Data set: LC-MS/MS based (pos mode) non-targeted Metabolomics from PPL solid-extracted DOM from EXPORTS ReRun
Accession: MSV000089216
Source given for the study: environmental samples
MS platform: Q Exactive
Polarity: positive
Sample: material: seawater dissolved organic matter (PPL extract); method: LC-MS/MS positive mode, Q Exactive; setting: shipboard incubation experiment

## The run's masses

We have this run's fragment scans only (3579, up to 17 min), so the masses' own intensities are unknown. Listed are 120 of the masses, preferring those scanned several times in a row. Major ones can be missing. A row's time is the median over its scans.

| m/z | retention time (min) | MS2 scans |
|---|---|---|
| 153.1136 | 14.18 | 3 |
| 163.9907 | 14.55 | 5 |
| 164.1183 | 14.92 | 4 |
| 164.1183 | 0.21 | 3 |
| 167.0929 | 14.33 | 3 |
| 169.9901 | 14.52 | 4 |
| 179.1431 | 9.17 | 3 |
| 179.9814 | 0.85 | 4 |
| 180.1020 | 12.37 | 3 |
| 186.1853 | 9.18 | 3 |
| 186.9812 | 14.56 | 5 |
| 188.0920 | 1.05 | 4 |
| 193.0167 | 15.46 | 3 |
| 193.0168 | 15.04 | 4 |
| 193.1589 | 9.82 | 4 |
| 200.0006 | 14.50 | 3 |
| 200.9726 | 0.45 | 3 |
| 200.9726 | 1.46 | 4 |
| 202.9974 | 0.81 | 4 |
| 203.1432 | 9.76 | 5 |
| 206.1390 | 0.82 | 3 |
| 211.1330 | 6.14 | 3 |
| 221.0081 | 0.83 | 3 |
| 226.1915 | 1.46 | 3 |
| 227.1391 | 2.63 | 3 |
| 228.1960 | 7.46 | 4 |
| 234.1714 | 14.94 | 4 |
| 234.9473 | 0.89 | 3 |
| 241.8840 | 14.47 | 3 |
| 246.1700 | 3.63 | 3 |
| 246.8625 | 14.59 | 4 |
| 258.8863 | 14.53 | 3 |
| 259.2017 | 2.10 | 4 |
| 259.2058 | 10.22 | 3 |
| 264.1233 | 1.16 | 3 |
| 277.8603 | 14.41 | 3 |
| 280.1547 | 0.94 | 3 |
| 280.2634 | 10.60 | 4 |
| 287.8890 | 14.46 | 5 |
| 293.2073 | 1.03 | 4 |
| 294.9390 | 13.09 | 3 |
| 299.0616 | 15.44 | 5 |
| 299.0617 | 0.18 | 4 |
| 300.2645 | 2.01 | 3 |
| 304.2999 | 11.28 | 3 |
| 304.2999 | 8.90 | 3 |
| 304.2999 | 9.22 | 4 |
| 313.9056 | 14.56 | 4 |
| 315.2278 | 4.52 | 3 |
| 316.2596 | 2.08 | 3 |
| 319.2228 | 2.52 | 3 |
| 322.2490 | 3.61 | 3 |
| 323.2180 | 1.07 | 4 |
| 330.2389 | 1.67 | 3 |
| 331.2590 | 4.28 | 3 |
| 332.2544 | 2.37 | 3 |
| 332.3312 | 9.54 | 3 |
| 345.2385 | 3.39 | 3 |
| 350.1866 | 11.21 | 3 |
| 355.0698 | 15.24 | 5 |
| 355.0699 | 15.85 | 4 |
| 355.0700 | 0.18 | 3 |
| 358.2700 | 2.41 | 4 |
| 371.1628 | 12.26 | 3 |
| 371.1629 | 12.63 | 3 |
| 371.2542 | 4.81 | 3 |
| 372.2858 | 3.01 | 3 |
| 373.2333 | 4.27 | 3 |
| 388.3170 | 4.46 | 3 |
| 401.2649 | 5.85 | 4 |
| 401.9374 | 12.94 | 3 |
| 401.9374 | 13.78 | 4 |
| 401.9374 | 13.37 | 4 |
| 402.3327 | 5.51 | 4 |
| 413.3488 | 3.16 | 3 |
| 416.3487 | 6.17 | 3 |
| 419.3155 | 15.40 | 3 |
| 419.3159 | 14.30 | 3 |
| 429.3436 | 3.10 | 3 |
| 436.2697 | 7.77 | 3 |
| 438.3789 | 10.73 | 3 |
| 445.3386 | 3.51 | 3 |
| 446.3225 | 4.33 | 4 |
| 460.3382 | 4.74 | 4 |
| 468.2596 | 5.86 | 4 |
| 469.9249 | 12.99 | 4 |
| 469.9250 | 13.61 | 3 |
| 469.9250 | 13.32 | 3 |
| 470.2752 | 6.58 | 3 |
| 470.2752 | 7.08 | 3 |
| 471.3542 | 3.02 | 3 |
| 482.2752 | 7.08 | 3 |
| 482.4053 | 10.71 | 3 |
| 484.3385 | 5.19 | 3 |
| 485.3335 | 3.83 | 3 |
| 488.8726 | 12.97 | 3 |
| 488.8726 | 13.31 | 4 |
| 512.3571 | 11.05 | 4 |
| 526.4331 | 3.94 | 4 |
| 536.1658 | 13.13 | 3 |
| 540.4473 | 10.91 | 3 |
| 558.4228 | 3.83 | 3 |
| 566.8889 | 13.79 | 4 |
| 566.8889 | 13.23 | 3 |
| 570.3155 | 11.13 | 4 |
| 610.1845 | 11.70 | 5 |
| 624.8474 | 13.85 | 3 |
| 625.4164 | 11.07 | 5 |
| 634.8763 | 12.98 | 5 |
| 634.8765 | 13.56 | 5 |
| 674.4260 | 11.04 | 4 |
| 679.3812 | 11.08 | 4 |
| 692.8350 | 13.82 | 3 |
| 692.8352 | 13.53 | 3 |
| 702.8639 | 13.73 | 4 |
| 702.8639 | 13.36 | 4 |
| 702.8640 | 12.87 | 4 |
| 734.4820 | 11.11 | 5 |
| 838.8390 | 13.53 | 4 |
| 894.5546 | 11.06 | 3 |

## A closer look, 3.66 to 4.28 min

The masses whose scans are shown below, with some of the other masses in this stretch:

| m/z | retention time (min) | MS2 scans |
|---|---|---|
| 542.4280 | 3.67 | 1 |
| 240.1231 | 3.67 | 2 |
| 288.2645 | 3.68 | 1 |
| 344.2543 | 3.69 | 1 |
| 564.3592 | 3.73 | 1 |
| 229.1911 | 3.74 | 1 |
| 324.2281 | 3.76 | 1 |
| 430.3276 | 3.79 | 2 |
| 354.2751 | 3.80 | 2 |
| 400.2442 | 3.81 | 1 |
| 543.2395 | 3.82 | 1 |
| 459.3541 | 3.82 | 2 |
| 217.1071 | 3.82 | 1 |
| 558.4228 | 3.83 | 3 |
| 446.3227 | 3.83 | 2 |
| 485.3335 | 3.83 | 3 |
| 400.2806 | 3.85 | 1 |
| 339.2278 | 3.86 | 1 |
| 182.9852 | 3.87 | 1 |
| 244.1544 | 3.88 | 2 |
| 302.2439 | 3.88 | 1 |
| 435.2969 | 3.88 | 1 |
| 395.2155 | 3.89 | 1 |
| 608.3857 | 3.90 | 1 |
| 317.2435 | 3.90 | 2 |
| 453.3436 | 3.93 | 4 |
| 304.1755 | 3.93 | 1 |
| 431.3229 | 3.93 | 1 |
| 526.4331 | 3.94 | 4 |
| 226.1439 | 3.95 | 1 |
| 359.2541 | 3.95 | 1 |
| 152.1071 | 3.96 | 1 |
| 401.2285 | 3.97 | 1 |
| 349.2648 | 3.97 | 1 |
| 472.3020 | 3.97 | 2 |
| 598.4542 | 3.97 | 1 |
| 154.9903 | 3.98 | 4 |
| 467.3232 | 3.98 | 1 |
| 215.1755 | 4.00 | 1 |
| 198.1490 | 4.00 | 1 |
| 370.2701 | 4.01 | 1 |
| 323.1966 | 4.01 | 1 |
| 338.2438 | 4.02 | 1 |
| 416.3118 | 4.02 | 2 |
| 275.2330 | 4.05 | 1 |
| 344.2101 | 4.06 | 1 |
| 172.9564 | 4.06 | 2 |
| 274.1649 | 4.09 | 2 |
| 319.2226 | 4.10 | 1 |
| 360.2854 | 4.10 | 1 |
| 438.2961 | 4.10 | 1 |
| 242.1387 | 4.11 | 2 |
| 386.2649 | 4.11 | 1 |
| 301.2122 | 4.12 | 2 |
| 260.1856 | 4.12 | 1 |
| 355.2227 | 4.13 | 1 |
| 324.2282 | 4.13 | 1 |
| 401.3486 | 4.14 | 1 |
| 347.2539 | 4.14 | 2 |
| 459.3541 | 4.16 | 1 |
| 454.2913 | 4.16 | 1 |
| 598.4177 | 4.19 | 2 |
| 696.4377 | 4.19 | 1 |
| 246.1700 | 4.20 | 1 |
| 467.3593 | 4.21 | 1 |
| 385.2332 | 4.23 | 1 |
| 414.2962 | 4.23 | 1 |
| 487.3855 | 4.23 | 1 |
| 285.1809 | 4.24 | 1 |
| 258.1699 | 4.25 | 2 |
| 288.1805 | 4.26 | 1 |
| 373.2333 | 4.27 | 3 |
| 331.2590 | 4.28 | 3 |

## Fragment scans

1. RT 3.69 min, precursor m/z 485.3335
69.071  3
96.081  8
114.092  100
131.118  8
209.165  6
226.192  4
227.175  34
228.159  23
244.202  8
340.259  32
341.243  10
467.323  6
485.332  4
Composition C24H45N4O6+; not identified further. (p = 0.97). Class: Carboxylic acids and derivatives.
Assigned peaks:
- 96.081 C6H10N+
- 114.092 C6H12NO+
- 131.118 C6H15N2O+
- 209.165 C12H21N2O+
- 226.192 C12H24N3O+
- 227.175 C12H23N2O2+
- 228.159 C12H22NO3+
- 244.202 C12H26N3O2+
- 340.259 C18H34N3O3+
- 341.243 C18H33N2O4+
- 467.323 C24H43N4O5+
- 485.332 C24H45N4O6+ (precursor)

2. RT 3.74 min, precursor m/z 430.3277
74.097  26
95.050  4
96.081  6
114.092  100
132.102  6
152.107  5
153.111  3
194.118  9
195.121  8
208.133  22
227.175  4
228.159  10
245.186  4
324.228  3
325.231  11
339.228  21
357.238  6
Fragments with one fitting formula: 132.102 C6H14NO2+, 114.092 C6H12NO+, 96.081 C6H10N+, 74.097 C4H12N+. Candidate ion formulas, none certain: C22H44N3O5+ 0.48. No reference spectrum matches.

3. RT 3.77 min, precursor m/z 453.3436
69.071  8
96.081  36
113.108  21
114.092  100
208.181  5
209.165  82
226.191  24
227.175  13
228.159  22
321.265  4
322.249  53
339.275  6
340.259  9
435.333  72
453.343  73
Composition C24H45N4O4+; not identified further. (p = 0.99). Class: Lactams.
Assigned peaks:
- 69.071 C5H9+
- 96.081 C6H10N+
- 113.108 C6H13N2+
- 114.092 C6H12NO+
- 208.181 C12H22N3+
- 209.165 C12H21N2O+
- 226.191 C12H24N3O+
- 227.175 C12H23N2O2+
- 228.159 C12H22NO3+
- 339.275 C18H35N4O2+
- 340.259 C18H34N3O3+
- 453.343 C24H45N4O4+ (precursor)

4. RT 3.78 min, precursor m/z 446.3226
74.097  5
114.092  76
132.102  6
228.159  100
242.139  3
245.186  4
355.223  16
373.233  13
Ion C22H44N3O6+, likely [M+NH4]+ of C22H40N2O6; structure open. (p = 0.95). Class: Fatty Acyls.
Assigned peaks:
- 74.097 C4H12N+
- 114.092 C6H12NO+
- 132.102 C6H14NO2+
- 228.159 C12H22NO3+
- 245.186 C12H25N2O3+
- 373.233 C18H33N2O6+
Ranked candidates for C22H40N2O6 [M+NH4]+:
- CC(C)(C)OC(=O)CCCCC(=O)NCCCCCC(=O)NCCCCCC(=O)O (in silico): 0.14
- something else: 0.86

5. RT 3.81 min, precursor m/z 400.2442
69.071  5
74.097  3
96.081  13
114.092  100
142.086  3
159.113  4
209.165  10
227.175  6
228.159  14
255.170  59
Composition C19H34N3O6+; not identified further. Another ion of the same compound would help confirm this. (p = 0.91).
Assigned peaks:
- 69.071 C5H9+
- 96.081 C6H10N+
- 114.092 C6H12NO+
- 159.113 C7H15N2O2+
- 209.165 C12H21N2O+
- 227.175 C12H23N2O2+
- 228.159 C12H22NO3+
- 255.170 C13H23N2O3+

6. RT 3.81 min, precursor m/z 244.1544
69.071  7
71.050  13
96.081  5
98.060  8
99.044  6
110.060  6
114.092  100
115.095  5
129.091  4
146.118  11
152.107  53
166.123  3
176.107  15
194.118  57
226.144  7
Composition C12H22NO4+; not identified further. (p = 1.00). Class: Fatty Acyls.
Assigned peaks:
- 69.071 C5H9+
- 71.050 C4H7O+
- 96.081 C6H10N+
- 98.060 C5H8NO+
- 99.044 C5H7O2+
- 110.060 C6H8NO+
- 114.092 C6H12NO+
- 146.118 C7H16NO2+
- 152.107 C9H14NO+
- 176.107 C11H14NO+
- 194.118 C11H16NO2+
- 226.144 C12H20NO3+

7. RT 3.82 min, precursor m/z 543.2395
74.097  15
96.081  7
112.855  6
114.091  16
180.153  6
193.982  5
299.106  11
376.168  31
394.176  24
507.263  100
Neutral losses: HCl to 507.263. Fragments with one fitting formula: 114.091 C6H12NO+, 96.081 C6H10N+, 74.097 C4H12N+. Formula: undetermined. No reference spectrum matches.

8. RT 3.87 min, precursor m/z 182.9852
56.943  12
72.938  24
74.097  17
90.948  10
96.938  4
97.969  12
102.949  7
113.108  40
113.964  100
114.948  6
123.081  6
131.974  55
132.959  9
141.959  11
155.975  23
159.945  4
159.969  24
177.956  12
Likely inorganic or metal-containing ion. (p = 0.80)

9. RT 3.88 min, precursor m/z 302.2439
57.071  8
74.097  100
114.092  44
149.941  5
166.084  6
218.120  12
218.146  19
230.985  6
Candidate ion formulas, none certain: C15H32N3O3+ 0.52. The first would be C15H31N3O3 as [M+H]+. Under C15H32N3O3+: fragments: 114.092 C6H12NO+, 74.097 C4H12N+, 57.071 C4H9+. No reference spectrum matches.

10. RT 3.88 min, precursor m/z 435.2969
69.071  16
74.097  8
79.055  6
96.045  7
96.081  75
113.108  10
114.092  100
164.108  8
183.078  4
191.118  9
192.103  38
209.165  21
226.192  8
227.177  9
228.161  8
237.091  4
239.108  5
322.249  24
Candidate ion formulas, none certain: C23H39N4O4+ 0.63. The first would be C23H38N4O4 as [M+H]+. Under C23H39N4O4+: assigned product ions: 237.091 C16H13O2+, 228.161 C12H22NO3+, 227.177 C12H23N2O2+, 226.192 C12H24N3O+, 209.165 C12H21N2O+, 192.103 C11H14NO2+, 191.118 C11H15N2O+, 164.108 C10H14NO+, 114.092 C6H12NO+, 113.108 C6H13N2+, 96.081 C6H10N+, 96.045 C5H6NO+, 79.055 C6H7+, 74.097 C4H12N+, 69.071 C5H9+. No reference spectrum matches.

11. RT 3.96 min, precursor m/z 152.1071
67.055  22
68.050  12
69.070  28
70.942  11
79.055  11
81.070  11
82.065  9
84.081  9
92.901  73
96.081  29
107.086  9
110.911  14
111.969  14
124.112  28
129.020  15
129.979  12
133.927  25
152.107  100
Composition C9H14NO+; not identified further. (p = 1.00).
Assigned peaks:
- 67.055 C5H7+
- 68.050 C4H6N+
- 69.070 C5H9+
- 79.055 C6H7+
- 81.070 C6H9+
- 82.065 C5H8N+
- 84.081 C5H10N+
- 96.081 C6H10N+
- 107.086 C8H11+
- 124.112 C8H14N+
- 152.107 C9H14NO+ (precursor)

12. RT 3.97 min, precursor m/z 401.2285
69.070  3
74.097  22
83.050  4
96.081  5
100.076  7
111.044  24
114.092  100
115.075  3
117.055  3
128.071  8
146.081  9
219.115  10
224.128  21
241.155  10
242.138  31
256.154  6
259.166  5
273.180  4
Ion C19H33N2O7+, likely [M+H]+ of C19H32N2O7; structure open. (p = 0.85).
Assigned peaks:
- 74.097 C4H12N+
- 83.050 C5H7O+
- 96.081 C6H10N+
- 100.076 C5H10NO+
- 111.044 C6H7O2+
- 114.092 C6H12NO+
- 128.071 C6H10NO2+
- 146.081 C6H12NO3+
- 224.128 C12H18NO3+
- 241.155 C12H21N2O3+
- 242.138 C12H20NO4+
- 256.154 C13H22NO4+
- 259.166 C12H23N2O4+

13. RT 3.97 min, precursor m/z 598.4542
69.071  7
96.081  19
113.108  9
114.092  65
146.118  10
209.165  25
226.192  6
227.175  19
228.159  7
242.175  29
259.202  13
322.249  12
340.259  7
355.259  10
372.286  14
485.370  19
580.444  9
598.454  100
Ion C31H60N5O6+, likely [M+H]+ of C31H59N5O6; structure open. (p = 0.99).
Assigned peaks:
- 69.071 C5H9+
- 96.081 C6H10N+
- 113.108 C6H13N2+
- 114.092 C6H12NO+
- 146.118 C7H16NO2+
- 209.165 C12H21N2O+
- 226.192 C12H24N3O+
- 227.175 C12H23N2O2+
- 228.159 C12H22NO3+
- 242.175 C13H24NO3+
- 259.202 C13H27N2O3+
- 355.259 C17H33N5O3+•
- 372.286 C19H38N3O4+
- 485.370 C25H49N4O5+
- 580.444 C31H58N5O5+
- 598.454 C31H60N5O6+ (precursor)
Ranked candidates for C31H59N5O6 [M+H]+:
- COC(=O)CCCCCNC(=O)CCCCCNC(=O)CCCCCNC(=O)CCCCCNC(=O)CCCCCN (in silico): 0.18
- something else: 0.82

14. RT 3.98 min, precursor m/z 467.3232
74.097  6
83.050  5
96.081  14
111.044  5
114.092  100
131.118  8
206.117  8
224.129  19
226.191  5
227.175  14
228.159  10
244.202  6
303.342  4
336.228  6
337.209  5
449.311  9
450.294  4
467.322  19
Composition C24H43N4O5+; not identified further. (p = 0.96).
Assigned peaks:
- 74.097 C4H12N+
- 83.050 C5H7O+
- 96.081 C6H10N+
- 111.044 C6H7O2+
- 114.092 C6H12NO+
- 131.118 C6H15N2O+
- 224.129 C12H18NO3+
- 226.191 C12H24N3O+
- 244.202 C12H26N3O2+
- 336.228 C18H30N3O3+
- 467.322 C24H43N4O5+ (precursor)

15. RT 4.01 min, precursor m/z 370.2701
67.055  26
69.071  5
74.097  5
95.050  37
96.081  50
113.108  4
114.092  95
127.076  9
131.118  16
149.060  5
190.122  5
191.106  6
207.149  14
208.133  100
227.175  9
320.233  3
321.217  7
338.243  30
Ion C19H36N3O4+, likely [M+H]+ of C19H35N3O4; structure open. (p = 0.93).
Assigned peaks:
- 67.055 C5H7+
- 69.071 C5H9+
- 74.097 C4H12N+
- 95.050 C6H7O+
- 96.081 C6H10N+
- 114.092 C6H12NO+
- 127.076 C7H11O2+
- 131.118 C6H15N2O+
- 149.060 C9H9O2+
- 190.122 C12H16NO+
- 191.106 C12H15O2+
- 207.149 C12H19N2O+
- 208.133 C12H18NO2+
- 227.175 C12H23N2O2+

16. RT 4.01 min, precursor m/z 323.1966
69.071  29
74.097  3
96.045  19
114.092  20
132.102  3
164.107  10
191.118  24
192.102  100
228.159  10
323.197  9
Ion C17H27N2O4+, likely [M+H]+ of C17H26N2O4; structure open. (p = 0.88).
Assigned peaks:
- 69.071 C5H9+
- 96.045 C5H6NO+
- 114.092 C6H12NO+
- 164.107 C10H14NO+
- 191.118 C11H15N2O+
- 192.102 C11H14NO2+
- 228.159 C12H22NO3+
- 323.197 C17H27N2O4+ (precursor)

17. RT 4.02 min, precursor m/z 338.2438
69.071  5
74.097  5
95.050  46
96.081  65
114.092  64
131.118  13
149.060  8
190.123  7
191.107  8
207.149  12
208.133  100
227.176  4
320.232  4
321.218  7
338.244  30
Composition C18H32N3O3+; not identified further. (p = 1.00).
Assigned peaks:
- 69.071 C5H9+
- 74.097 C4H12N+
- 95.050 C6H7O+
- 96.081 C6H10N+
- 114.092 C6H12NO+
- 131.118 C6H15N2O+
- 149.060 C9H9O2+
- 190.123 C12H16NO+
- 191.107 C12H15O2+
- 207.149 C12H19N2O+
- 208.133 C12H18NO2+
- 227.176 C12H23N2O2+
- 321.218 C18H29N2O3+
- 338.244 C18H32N3O3+ (precursor)

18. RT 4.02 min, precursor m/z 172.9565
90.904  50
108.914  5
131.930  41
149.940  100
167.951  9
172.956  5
Likely inorganic or metal-containing ion. (p = 0.80)

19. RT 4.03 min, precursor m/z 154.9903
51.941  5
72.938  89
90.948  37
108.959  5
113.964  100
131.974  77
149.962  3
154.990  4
Likely inorganic or metal-containing ion. (p = 0.80)

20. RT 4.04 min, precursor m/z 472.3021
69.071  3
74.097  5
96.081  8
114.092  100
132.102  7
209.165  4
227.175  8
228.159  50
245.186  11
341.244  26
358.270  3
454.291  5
Ion C23H42N3O7+, likely [M+H]+ of C23H41N3O7; structure open. (p = 0.92).
Assigned peaks:
- 74.097 C4H12N+
- 96.081 C6H10N+
- 114.092 C6H12NO+
- 132.102 C6H14NO2+
- 209.165 C12H21N2O+
- 227.175 C12H23N2O2+
- 228.159 C12H22NO3+
- 245.186 C12H25N2O3+
- 341.244 C18H33N2O4+

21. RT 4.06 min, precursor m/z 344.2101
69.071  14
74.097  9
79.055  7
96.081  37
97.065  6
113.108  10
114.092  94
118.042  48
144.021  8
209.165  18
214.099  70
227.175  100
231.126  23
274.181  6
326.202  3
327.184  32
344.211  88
Neutral losses: NH3 to 327.184. Fragments with one fitting formula: 114.092 C6H12NO+, 113.108 C6H13N2+, 97.065 C6H9O+, 96.081 C6H10N+, 79.055 C6H7+, 74.097 C4H12N+. Candidate ion formulas, none certain: C17H31ClN3O2+ 0.31. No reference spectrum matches.

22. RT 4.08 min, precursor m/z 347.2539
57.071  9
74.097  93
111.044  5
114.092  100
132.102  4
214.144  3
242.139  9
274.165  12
Ion formula probably C17H35N2O5+. (p = 0.59).
Assigned peaks:
- 57.071 C4H9+
- 74.097 C4H12N+
- 111.044 C6H7O2+
- 114.092 C6H12NO+
- 274.165 C13H24NO5+

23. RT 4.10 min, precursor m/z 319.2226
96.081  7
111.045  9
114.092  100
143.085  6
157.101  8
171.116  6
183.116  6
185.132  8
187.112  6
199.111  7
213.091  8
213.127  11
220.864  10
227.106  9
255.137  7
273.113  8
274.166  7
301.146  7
Composition C15H31N2O5+; not identified further. Another ion of the same compound would help confirm this. (p = 0.90).
Assigned peaks:
- 96.081 C6H10N+
- 111.045 C6H7O2+
- 114.092 C6H12NO+
- 143.085 C11H11+
- 157.101 C12H13+
- 171.116 C13H15+
- 185.132 C14H17+
- 187.112 C13H15O+
- 274.166 C13H24NO5+

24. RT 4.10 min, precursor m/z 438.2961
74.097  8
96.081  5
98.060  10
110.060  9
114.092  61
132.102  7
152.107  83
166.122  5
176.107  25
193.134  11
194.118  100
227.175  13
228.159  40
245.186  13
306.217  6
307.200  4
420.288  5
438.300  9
Composition C23H40N3O5+; not identified further. (p = 0.97).
Assigned peaks:
- 74.097 C4H12N+
- 96.081 C6H10N+
- 98.060 C5H8NO+
- 110.060 C6H8NO+
- 114.092 C6H12NO+
- 132.102 C6H14NO2+
- 152.107 C9H14NO+
- 166.122 C10H16NO+
- 176.107 C11H14NO+
- 193.134 C11H17N2O+
- 194.118 C11H16NO2+
- 227.175 C12H23N2O2+
- 228.159 C12H22NO3+
- 245.186 C12H25N2O3+
- 420.288 C23H38N3O4+
- 438.300 C23H40N3O5+ (precursor)

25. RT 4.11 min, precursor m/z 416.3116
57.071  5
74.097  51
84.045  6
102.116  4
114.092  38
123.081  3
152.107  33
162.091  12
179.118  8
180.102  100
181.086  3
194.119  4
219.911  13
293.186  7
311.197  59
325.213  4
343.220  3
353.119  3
Fragments with one fitting formula: 152.107 C9H14NO+, 114.092 C6H12NO+, 84.045 C4H6NO+, 74.097 C4H12N+. Candidate ion formulas, none certain: C21H42N3O5+ 0.15. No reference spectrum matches.

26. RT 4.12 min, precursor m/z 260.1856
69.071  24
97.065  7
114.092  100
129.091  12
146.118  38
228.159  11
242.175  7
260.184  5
Composition C13H26NO4+; not identified further. (p = 1.00). Class: Fatty Acyls.
Assigned peaks:
- 69.071 C5H9+
- 97.065 C6H9O+
- 114.092 C6H12NO+
- 129.091 C7H13O2+
- 146.118 C7H16NO2+
- 228.159 C12H22NO3+
- 242.175 C13H24NO3+
- 260.184 C13H26NO4+ (precursor)

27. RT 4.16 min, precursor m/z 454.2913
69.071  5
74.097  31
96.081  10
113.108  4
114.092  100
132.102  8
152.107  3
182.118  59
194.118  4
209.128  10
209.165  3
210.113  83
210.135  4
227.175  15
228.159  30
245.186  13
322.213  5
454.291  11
Ion C23H40N3O6+, likely [M+H]+ of C23H39N3O6; structure open. (p = 0.71).
Assigned peaks:
- 69.071 C5H9+
- 74.097 C4H12N+
- 96.081 C6H10N+
- 113.108 C6H13N2+
- 114.092 C6H12NO+
- 132.102 C6H14NO2+
- 182.118 C10H16NO2+
- 210.113 C11H16NO3+
- 210.135 C8H20NO5+
- 227.175 C12H23N2O2+
- 228.159 C12H22NO3+
- 245.186 C12H25N2O3+
- 322.213 C17H28N3O3+
- 454.291 C23H40N3O6+ (precursor)
Ranked candidates for C23H39N3O6 [M+H]+:
- CC1CC(=O)N(CCCCCC(=O)NCCCCCC(=O)NCCCCCC(=O)O)C1=O (in silico): 0.11
- something else: 0.89

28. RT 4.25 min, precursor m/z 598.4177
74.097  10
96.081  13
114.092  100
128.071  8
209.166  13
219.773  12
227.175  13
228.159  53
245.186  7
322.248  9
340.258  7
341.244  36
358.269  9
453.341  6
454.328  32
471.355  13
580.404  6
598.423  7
Ion C30H56N5O7+, likely [M+H]+ of C30H55N5O7; structure open. (p = 0.82). Class: Fatty Acyls. This scan alone may not settle the call.
Assigned peaks:
- 74.097 C4H12N+
- 96.081 C6H10N+
- 114.092 C6H12NO+
- 128.071 C6H10NO2+
- 209.166 C12H21N2O+
- 228.159 C12H22NO3+
- 245.186 C12H25N2O3+
- 341.244 C18H33N2O4+
- 454.328 C24H44N3O5+
- 471.355 C24H47N4O5+
- 598.423 C30H56N5O7+ (precursor)

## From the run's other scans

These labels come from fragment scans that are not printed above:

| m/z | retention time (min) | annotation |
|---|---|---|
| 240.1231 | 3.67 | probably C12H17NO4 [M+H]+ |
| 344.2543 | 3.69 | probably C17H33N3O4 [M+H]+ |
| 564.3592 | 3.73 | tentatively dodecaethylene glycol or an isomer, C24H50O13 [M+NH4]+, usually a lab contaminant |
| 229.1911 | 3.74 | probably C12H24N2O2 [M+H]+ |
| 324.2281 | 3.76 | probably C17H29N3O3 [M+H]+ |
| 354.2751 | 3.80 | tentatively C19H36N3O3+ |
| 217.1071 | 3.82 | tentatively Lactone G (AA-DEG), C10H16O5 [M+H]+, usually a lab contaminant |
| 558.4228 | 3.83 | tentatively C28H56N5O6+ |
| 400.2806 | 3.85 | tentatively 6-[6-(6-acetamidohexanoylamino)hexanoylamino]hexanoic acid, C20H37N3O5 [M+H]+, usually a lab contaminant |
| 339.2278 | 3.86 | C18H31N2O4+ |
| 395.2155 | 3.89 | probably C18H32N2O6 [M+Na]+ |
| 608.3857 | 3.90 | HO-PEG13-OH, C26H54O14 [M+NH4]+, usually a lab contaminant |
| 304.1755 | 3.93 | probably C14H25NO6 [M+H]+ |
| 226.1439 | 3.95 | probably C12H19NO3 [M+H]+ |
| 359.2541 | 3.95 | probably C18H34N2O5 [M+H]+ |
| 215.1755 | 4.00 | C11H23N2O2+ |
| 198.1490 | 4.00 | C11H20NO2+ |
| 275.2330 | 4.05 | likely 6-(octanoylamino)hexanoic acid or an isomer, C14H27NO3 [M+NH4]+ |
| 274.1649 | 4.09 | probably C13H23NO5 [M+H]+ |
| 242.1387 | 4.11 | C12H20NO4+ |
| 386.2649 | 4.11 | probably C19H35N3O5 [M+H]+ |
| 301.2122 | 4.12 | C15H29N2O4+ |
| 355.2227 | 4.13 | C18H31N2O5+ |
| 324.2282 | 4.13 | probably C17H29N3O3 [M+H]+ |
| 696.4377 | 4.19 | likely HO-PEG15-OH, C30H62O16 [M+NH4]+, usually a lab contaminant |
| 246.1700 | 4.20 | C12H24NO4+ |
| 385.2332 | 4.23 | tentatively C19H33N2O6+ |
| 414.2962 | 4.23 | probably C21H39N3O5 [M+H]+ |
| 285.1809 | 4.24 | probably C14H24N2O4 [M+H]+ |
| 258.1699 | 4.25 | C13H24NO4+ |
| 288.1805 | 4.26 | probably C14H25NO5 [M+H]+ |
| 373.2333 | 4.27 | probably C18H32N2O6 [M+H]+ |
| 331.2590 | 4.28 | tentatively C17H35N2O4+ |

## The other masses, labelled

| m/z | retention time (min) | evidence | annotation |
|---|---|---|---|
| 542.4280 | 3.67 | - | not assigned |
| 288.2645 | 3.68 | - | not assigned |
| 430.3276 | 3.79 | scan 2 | not assigned |
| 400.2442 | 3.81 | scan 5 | probably C19H34N3O6+ |
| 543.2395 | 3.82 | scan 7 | not assigned |
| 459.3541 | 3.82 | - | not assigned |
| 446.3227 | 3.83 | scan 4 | probably C22H40N2O6 [M+NH4]+ |
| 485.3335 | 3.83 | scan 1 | C24H45N4O6+ |
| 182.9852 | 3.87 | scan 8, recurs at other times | probably an inorganic or metal-containing ion (perhaps background, or a peak's tail) |
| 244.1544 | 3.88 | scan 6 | C12H22NO4+ |
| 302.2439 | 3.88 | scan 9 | not assigned |
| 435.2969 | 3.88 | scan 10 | not assigned |
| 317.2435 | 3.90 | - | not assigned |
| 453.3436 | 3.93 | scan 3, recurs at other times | C24H45N4O4+ (perhaps background, or a peak's tail) |
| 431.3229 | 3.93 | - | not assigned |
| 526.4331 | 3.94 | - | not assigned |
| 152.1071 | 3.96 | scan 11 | C9H14NO+ |
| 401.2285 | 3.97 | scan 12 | probably C19H32N2O7 [M+H]+ |
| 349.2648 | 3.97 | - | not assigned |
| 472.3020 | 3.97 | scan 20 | probably C23H41N3O7 [M+H]+ |
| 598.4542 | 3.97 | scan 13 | probably C31H59N5O6 [M+H]+ |
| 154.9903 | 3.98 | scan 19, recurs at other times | probably an inorganic or metal-containing ion (perhaps background, or a peak's tail) |
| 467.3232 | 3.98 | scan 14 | C24H43N4O5+ |
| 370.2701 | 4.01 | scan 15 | probably C19H35N3O4 [M+H]+ |
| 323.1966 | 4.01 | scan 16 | probably C17H26N2O4 [M+H]+ |
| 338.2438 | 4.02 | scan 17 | C18H32N3O3+ |
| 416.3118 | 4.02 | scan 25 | not assigned |
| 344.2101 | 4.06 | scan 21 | not assigned |
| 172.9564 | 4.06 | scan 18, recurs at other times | probably an inorganic or metal-containing ion (perhaps background, or a peak's tail) |
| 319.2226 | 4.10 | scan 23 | probably C15H31N2O5+ |
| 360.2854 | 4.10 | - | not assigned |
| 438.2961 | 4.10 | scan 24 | C23H40N3O5+ |
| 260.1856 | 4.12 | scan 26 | C13H26NO4+ |
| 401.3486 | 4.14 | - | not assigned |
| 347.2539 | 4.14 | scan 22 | tentatively C17H35N2O5+ |
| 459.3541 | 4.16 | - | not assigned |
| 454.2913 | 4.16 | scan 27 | probably C23H39N3O6 [M+H]+ |
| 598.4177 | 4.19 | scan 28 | probably C30H55N5O7 [M+H]+ |
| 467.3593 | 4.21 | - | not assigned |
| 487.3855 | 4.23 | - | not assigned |